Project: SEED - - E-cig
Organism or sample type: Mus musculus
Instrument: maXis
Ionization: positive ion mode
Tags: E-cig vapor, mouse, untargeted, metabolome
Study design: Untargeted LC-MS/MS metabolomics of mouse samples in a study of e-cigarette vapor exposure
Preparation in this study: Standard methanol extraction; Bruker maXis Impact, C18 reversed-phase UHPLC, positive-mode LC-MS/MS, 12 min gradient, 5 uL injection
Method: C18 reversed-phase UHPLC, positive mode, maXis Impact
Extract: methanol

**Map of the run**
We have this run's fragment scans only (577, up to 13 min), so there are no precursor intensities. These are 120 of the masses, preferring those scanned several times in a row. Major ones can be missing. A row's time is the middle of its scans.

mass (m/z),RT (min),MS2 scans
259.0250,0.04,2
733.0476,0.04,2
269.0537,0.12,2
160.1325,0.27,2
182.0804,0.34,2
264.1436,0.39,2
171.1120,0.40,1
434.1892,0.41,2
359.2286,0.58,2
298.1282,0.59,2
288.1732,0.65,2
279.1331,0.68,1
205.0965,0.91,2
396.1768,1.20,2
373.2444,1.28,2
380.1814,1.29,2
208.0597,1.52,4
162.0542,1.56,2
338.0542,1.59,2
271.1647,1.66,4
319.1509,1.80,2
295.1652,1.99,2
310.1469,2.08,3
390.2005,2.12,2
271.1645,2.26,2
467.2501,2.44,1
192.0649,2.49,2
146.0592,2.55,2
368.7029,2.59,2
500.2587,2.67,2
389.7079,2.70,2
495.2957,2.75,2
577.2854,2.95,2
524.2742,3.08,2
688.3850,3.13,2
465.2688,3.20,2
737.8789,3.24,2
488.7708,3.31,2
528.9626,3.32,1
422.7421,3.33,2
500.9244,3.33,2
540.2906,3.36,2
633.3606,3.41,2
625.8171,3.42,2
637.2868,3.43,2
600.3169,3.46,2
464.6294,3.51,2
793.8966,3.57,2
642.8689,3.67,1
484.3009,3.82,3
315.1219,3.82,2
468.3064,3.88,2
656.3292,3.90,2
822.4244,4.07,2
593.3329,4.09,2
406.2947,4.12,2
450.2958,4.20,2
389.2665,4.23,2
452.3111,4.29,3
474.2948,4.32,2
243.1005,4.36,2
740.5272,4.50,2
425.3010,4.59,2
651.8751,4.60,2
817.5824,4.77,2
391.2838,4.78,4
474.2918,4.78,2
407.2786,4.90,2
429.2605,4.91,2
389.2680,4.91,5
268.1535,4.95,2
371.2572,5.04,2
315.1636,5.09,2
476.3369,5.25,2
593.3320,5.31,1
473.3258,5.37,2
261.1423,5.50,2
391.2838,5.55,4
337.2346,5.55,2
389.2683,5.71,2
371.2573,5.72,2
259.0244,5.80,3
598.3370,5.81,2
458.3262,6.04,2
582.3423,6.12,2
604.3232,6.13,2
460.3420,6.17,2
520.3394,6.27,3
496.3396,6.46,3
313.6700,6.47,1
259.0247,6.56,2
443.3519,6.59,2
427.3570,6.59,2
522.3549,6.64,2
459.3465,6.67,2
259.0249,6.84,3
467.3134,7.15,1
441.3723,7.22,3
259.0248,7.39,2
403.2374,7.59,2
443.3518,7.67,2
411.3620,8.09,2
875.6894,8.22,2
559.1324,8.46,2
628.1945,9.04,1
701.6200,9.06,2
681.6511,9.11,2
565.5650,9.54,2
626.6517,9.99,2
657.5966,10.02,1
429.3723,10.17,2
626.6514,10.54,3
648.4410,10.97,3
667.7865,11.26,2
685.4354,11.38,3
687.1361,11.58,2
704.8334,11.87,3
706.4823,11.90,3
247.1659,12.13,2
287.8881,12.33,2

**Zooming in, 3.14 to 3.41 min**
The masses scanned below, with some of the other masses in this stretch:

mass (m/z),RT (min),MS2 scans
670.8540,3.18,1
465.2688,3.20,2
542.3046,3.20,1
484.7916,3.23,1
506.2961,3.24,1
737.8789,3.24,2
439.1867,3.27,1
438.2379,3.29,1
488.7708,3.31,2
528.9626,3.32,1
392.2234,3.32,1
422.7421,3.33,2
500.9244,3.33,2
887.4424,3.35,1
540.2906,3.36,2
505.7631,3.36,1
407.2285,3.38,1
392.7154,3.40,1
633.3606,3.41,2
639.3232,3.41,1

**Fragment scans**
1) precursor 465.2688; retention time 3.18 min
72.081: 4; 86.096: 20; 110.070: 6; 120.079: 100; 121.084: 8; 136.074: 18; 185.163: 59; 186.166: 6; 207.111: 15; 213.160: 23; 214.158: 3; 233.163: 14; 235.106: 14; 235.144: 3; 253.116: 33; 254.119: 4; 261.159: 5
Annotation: Likely formula C23H36N4O6 ([M+H]+, ion C23H37N4O6+).
Possible structures for C23H36N4O6 [M+H]+ (probability): 13% CC(C)CC(NC(=O)C(N)C(C)C)C(=O)NC(Cc1ccccc1)C(=O)NC(CO)C(=O)O (in silico) | 5% CCC(C)C(NC(=O)C(N)C(C)C)C(=O)NC(Cc1ccccc1)C(=O)NC(CO)C(=O)O (in silico) | 82% other
Peak formulas, by exact mass: 261.159: C15H21N2O2+ | 253.116: C12H17N2O4+ | 235.106: C12H15N2O3+ | 233.163: C14H21N2O+ | 213.160: C11H21N2O2+ | 207.111: C11H15N2O2+ | 185.163: C10H21N2O+ | 136.074: C8H10NO+ | 120.079: C8H10N+ | 110.070: C5H8N3+ | 86.096: C5H12N+ | 72.081: C4H10N+

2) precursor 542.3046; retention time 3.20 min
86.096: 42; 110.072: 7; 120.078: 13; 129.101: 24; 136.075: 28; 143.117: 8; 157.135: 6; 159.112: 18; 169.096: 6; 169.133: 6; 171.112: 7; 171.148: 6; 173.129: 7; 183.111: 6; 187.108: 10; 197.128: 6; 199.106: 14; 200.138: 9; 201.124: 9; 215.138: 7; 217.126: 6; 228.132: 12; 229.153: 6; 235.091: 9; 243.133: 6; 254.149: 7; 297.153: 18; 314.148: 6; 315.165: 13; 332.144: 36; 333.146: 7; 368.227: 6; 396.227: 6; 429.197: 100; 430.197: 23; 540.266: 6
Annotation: By mass alone: 169.133 C9H17N2O+, 136.075 C8H10NO+, 86.096 C5H12N+.

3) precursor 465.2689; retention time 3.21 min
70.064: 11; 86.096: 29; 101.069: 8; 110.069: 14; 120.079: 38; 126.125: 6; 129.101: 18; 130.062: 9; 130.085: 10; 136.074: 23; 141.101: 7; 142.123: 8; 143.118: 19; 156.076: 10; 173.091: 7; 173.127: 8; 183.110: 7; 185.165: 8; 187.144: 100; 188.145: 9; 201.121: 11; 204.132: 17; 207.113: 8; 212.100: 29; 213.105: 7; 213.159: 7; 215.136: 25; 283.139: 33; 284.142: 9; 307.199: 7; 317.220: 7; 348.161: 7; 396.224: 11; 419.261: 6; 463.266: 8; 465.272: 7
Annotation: Likely formula C23H36N4O6 ([M+H]+, ion C23H37N4O6+). This scan alone may not settle the call.
Possible structures for C23H36N4O6 [M+H]+ (probability): 12% CC(C)CC(NC(=O)C(N)C(C)C)C(=O)NC(Cc1ccccc1)C(=O)NC(CO)C(=O)O (in silico) | 5% CCC(C)C(NC(=O)C(N)C(C)C)C(=O)NC(Cc1ccccc1)C(=O)NC(CO)C(=O)O (in silico) | 83% other
Peak formulas, by exact mass: 419.261: C22H35N4O4+ loss of CH2O2 | 317.220: C19H29N2O2+ | 307.199: C17H27N2O3+ | 213.159: C11H21N2O2+ | 201.121: C9H17N2O3+ | 187.144: C9H19N2O2+ | 173.127: C8H17N2O2+ | 173.091: C7H13N2O3+ | 156.076: C6H10N3O2+ | 143.118: C7H15N2O+ | 141.101: C7H13N2O+ | 136.074: C8H10NO+ | 130.085: C6H12NO2+ | 129.101: C6H13N2O+ | 86.096: C5H12N+

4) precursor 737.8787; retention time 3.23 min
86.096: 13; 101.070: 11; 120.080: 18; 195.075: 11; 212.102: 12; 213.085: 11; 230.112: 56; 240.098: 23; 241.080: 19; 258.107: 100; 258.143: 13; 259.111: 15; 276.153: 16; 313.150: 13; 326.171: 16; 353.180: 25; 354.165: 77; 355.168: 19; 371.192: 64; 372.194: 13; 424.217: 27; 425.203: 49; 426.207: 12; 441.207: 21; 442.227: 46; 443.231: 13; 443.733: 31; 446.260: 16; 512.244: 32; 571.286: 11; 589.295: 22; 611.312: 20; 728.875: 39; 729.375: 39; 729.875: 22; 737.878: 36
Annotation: By mass alone: 120.080 C8H10N+, 101.070 C4H9N2O+, 86.096 C5H12N+.

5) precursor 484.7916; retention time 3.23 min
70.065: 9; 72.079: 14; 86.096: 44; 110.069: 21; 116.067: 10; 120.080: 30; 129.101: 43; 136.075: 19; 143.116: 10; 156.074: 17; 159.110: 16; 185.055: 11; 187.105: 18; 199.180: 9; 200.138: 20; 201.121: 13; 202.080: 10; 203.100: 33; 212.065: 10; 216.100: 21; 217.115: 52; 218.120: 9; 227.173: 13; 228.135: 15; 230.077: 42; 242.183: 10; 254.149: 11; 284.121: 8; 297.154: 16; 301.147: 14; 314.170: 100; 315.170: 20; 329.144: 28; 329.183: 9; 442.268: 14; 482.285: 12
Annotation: By mass alone: 136.075 C8H10NO+, 120.080 C8H10N+, 86.096 C5H12N+, 70.065 C4H8N+.

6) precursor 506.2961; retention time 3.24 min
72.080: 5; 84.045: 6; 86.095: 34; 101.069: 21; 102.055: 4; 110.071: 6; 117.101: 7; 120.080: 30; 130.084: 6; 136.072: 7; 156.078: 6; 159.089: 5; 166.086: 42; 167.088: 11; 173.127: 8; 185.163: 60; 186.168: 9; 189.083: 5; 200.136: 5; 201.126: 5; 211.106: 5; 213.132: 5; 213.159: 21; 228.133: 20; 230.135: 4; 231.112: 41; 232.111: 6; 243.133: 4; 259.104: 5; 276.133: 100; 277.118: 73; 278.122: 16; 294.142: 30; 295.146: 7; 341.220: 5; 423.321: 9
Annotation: Likely formula C25H39N5O6 ([M+H]+, ion C25H40N5O6+).
Possible structures for C25H39N5O6 [M+H]+ (probability): 20% CCC(C)C(N)C(=O)NC(C(=O)NC(CCC(N)=O)C(=O)NC(Cc1ccccc1)C(=O)O)C(C)C (in silico) | 80% other
Peak formulas, by exact mass: 341.220: C21H29N2O2+ | 294.142: C14H20N3O4+ | 277.118: C14H17N2O4+ | 276.133: C14H18N3O3+ | 232.111: C17H14N+ | 231.112: C13H15N2O2+ | 228.133: C10H18N3O3+ | 213.159: C11H21N2O2+ | 213.132: C9H17N4O2+ | 211.106: C10H15N2O3+ | 201.126: C14H17O+ | 185.163: C10H21N2O+ | 173.127: C8H17N2O2+ | 166.086: C9H12NO2+ | 120.080: C8H10N+ | 117.101: C5H13N2O+ | 110.071: C5H8N3+ | 102.055: C4H8NO2+ | 86.095: C5H12N+ | 72.080: C4H10N+

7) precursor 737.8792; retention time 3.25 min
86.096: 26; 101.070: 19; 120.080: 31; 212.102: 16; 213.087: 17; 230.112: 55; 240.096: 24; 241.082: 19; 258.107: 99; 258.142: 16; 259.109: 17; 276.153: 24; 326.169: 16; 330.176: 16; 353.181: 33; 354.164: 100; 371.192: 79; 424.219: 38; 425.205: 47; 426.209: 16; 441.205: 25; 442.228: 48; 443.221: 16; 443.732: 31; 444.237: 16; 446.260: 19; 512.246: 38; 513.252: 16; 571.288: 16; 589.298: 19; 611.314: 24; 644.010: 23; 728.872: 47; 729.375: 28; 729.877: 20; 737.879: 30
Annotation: By mass alone: 120.080 C8H10N+, 101.070 C4H9N2O+, 86.096 C5H12N+.

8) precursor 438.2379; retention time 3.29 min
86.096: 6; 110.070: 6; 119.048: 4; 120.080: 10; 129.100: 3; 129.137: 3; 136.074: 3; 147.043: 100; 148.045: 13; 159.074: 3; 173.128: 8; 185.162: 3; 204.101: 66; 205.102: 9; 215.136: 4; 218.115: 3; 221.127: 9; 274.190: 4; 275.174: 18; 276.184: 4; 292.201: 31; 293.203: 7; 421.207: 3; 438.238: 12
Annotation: Level 3: C25H31N3O4 | [M+H]+ | Dicoumaroyl Spermidine or isomer | O=C(C=Cc1ccc(O)cc1)NCCCCNCCCNC(=O)C=Cc1ccc(O)cc1.
Peak formulas, by exact mass: 275.174: C16H23N2O2+ | 274.190: C16H24N3O+ | 221.127: C12H17N2O2+ | 204.101: C12H14NO2+ | 147.043: C9H7O2+ | 129.137: C7H17N2+ | 119.048: C8H7O+

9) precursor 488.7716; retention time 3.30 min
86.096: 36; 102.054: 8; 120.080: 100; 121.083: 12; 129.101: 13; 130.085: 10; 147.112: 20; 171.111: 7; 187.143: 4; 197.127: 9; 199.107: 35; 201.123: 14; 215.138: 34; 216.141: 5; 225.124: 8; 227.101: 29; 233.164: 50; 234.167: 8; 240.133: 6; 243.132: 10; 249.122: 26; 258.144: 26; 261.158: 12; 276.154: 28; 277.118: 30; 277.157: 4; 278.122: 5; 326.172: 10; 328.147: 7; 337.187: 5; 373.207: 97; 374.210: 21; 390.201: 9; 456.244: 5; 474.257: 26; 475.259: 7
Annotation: By mass alone: 147.112 C6H15N2O2+, 120.080 C8H10N+, 102.054 C4H8NO2+, 86.096 C5H12N+.

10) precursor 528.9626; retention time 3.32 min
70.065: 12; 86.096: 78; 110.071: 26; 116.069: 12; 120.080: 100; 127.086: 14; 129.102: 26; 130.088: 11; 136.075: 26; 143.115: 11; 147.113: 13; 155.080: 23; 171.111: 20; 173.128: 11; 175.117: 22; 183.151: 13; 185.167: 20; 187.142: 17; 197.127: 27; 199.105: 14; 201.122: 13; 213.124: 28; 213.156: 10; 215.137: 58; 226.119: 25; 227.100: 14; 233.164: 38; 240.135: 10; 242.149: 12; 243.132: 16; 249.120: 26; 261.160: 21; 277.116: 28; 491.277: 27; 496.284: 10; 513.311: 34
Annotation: By mass alone: 136.075 C8H10NO+, 129.102 C6H13N2O+, 127.086 C6H11N2O+, 120.080 C8H10N+, 86.096 C5H12N+, 70.065 C4H8N+.

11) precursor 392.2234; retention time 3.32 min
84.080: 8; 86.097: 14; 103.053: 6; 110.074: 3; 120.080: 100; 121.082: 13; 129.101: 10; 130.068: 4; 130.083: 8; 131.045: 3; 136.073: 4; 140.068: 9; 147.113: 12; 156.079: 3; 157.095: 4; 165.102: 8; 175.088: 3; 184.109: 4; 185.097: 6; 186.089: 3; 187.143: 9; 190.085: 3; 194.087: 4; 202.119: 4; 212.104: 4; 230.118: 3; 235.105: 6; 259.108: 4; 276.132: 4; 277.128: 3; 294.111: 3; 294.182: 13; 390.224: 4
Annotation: By mass alone: 120.080 C8H10N+, 103.053 C8H7+, 86.097 C5H12N+, 84.080 C5H10N+.

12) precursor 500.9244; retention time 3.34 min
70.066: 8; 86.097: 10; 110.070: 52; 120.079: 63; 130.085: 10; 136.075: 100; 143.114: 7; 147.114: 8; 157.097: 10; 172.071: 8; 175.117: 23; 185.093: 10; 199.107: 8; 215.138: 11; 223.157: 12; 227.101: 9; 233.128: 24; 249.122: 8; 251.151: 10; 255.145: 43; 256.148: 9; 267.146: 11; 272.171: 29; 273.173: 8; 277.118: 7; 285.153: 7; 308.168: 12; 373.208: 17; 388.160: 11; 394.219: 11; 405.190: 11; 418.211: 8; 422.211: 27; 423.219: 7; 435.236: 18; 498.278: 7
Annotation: By mass alone: 120.079 C8H10N+, 110.070 C5H8N3+, 86.097 C5H12N+, 70.066 C4H8N+.

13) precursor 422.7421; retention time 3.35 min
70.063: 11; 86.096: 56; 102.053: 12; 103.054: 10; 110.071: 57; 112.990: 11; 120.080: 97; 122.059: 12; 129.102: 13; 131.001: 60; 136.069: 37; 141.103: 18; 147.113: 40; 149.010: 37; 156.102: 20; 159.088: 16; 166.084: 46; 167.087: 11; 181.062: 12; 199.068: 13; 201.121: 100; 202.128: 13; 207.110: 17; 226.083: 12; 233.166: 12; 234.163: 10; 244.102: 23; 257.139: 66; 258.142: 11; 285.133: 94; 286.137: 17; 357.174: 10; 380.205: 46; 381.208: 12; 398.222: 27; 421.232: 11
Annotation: By mass alone: 129.102 C6H13N2O+, 120.080 C8H10N+, 103.054 C8H7+, 86.096 C5H12N+.

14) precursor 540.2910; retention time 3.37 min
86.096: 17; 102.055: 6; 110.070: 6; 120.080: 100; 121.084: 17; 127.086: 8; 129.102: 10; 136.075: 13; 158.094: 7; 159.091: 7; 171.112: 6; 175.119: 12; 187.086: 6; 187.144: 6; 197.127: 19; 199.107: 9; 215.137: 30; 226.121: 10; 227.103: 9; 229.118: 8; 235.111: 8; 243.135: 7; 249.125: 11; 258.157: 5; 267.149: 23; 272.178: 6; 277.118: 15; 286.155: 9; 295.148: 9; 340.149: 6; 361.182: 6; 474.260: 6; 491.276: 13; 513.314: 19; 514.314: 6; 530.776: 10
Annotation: By mass alone: 129.102 C6H13N2O+, 120.080 C8H10N+, 110.070 C5H8N3+, 102.055 C4H8NO2+, 86.096 C5H12N+.

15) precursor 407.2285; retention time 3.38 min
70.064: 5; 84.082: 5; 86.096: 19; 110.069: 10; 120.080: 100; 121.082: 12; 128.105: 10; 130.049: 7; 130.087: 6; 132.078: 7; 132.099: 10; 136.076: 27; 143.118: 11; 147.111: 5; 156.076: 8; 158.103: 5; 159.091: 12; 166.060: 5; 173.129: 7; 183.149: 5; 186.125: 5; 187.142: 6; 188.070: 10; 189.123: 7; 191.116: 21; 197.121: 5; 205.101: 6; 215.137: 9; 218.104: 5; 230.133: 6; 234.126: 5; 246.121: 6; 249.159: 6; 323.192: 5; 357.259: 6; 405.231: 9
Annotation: Tentative composition C20H31N4O5+.
Peak formulas, by exact mass: 249.159: C14H21N2O2+ | 246.121: C13H16N3O2+ | 234.126: C17H16N+ | 215.137: C10H19N2O3+ | 205.101: C16H13+ | 191.116: C11H15N2O+ | 189.123: C8H17N2O3+ | 188.070: C11H10NO2+ | 187.142: C9H19N2O2+ | 166.060: C7H8N3O2+ | 159.091: C10H11N2+ | 156.076: C6H10N3O2+ | 147.111: C6H15N2O2+ | 136.076: C8H10NO+ | 130.049: C5H8NO3+ | 128.105: C7H14NO+ | 120.080: C8H10N+ | 86.096: C5H12N+ | 70.064: C4H8N+

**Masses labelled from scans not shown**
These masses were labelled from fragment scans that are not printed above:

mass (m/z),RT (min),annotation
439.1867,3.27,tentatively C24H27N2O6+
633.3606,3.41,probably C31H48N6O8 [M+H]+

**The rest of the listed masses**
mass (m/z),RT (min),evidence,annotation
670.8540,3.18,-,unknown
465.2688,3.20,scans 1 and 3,probably C23H36N4O6 [M+H]+
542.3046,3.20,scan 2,unknown
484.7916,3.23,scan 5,unknown
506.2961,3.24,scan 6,probably C25H39N5O6 [M+H]+
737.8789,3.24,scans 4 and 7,unknown
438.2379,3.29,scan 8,"tentatively Dicoumaroyl Spermidine or an isomer, C25H31N3O4 [M+H]+"
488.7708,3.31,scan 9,unknown
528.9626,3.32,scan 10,unknown
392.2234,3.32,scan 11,unknown
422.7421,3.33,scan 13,unknown
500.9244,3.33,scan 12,unknown
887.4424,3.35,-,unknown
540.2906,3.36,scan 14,unknown
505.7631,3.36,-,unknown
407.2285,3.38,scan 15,tentatively C20H31N4O5+
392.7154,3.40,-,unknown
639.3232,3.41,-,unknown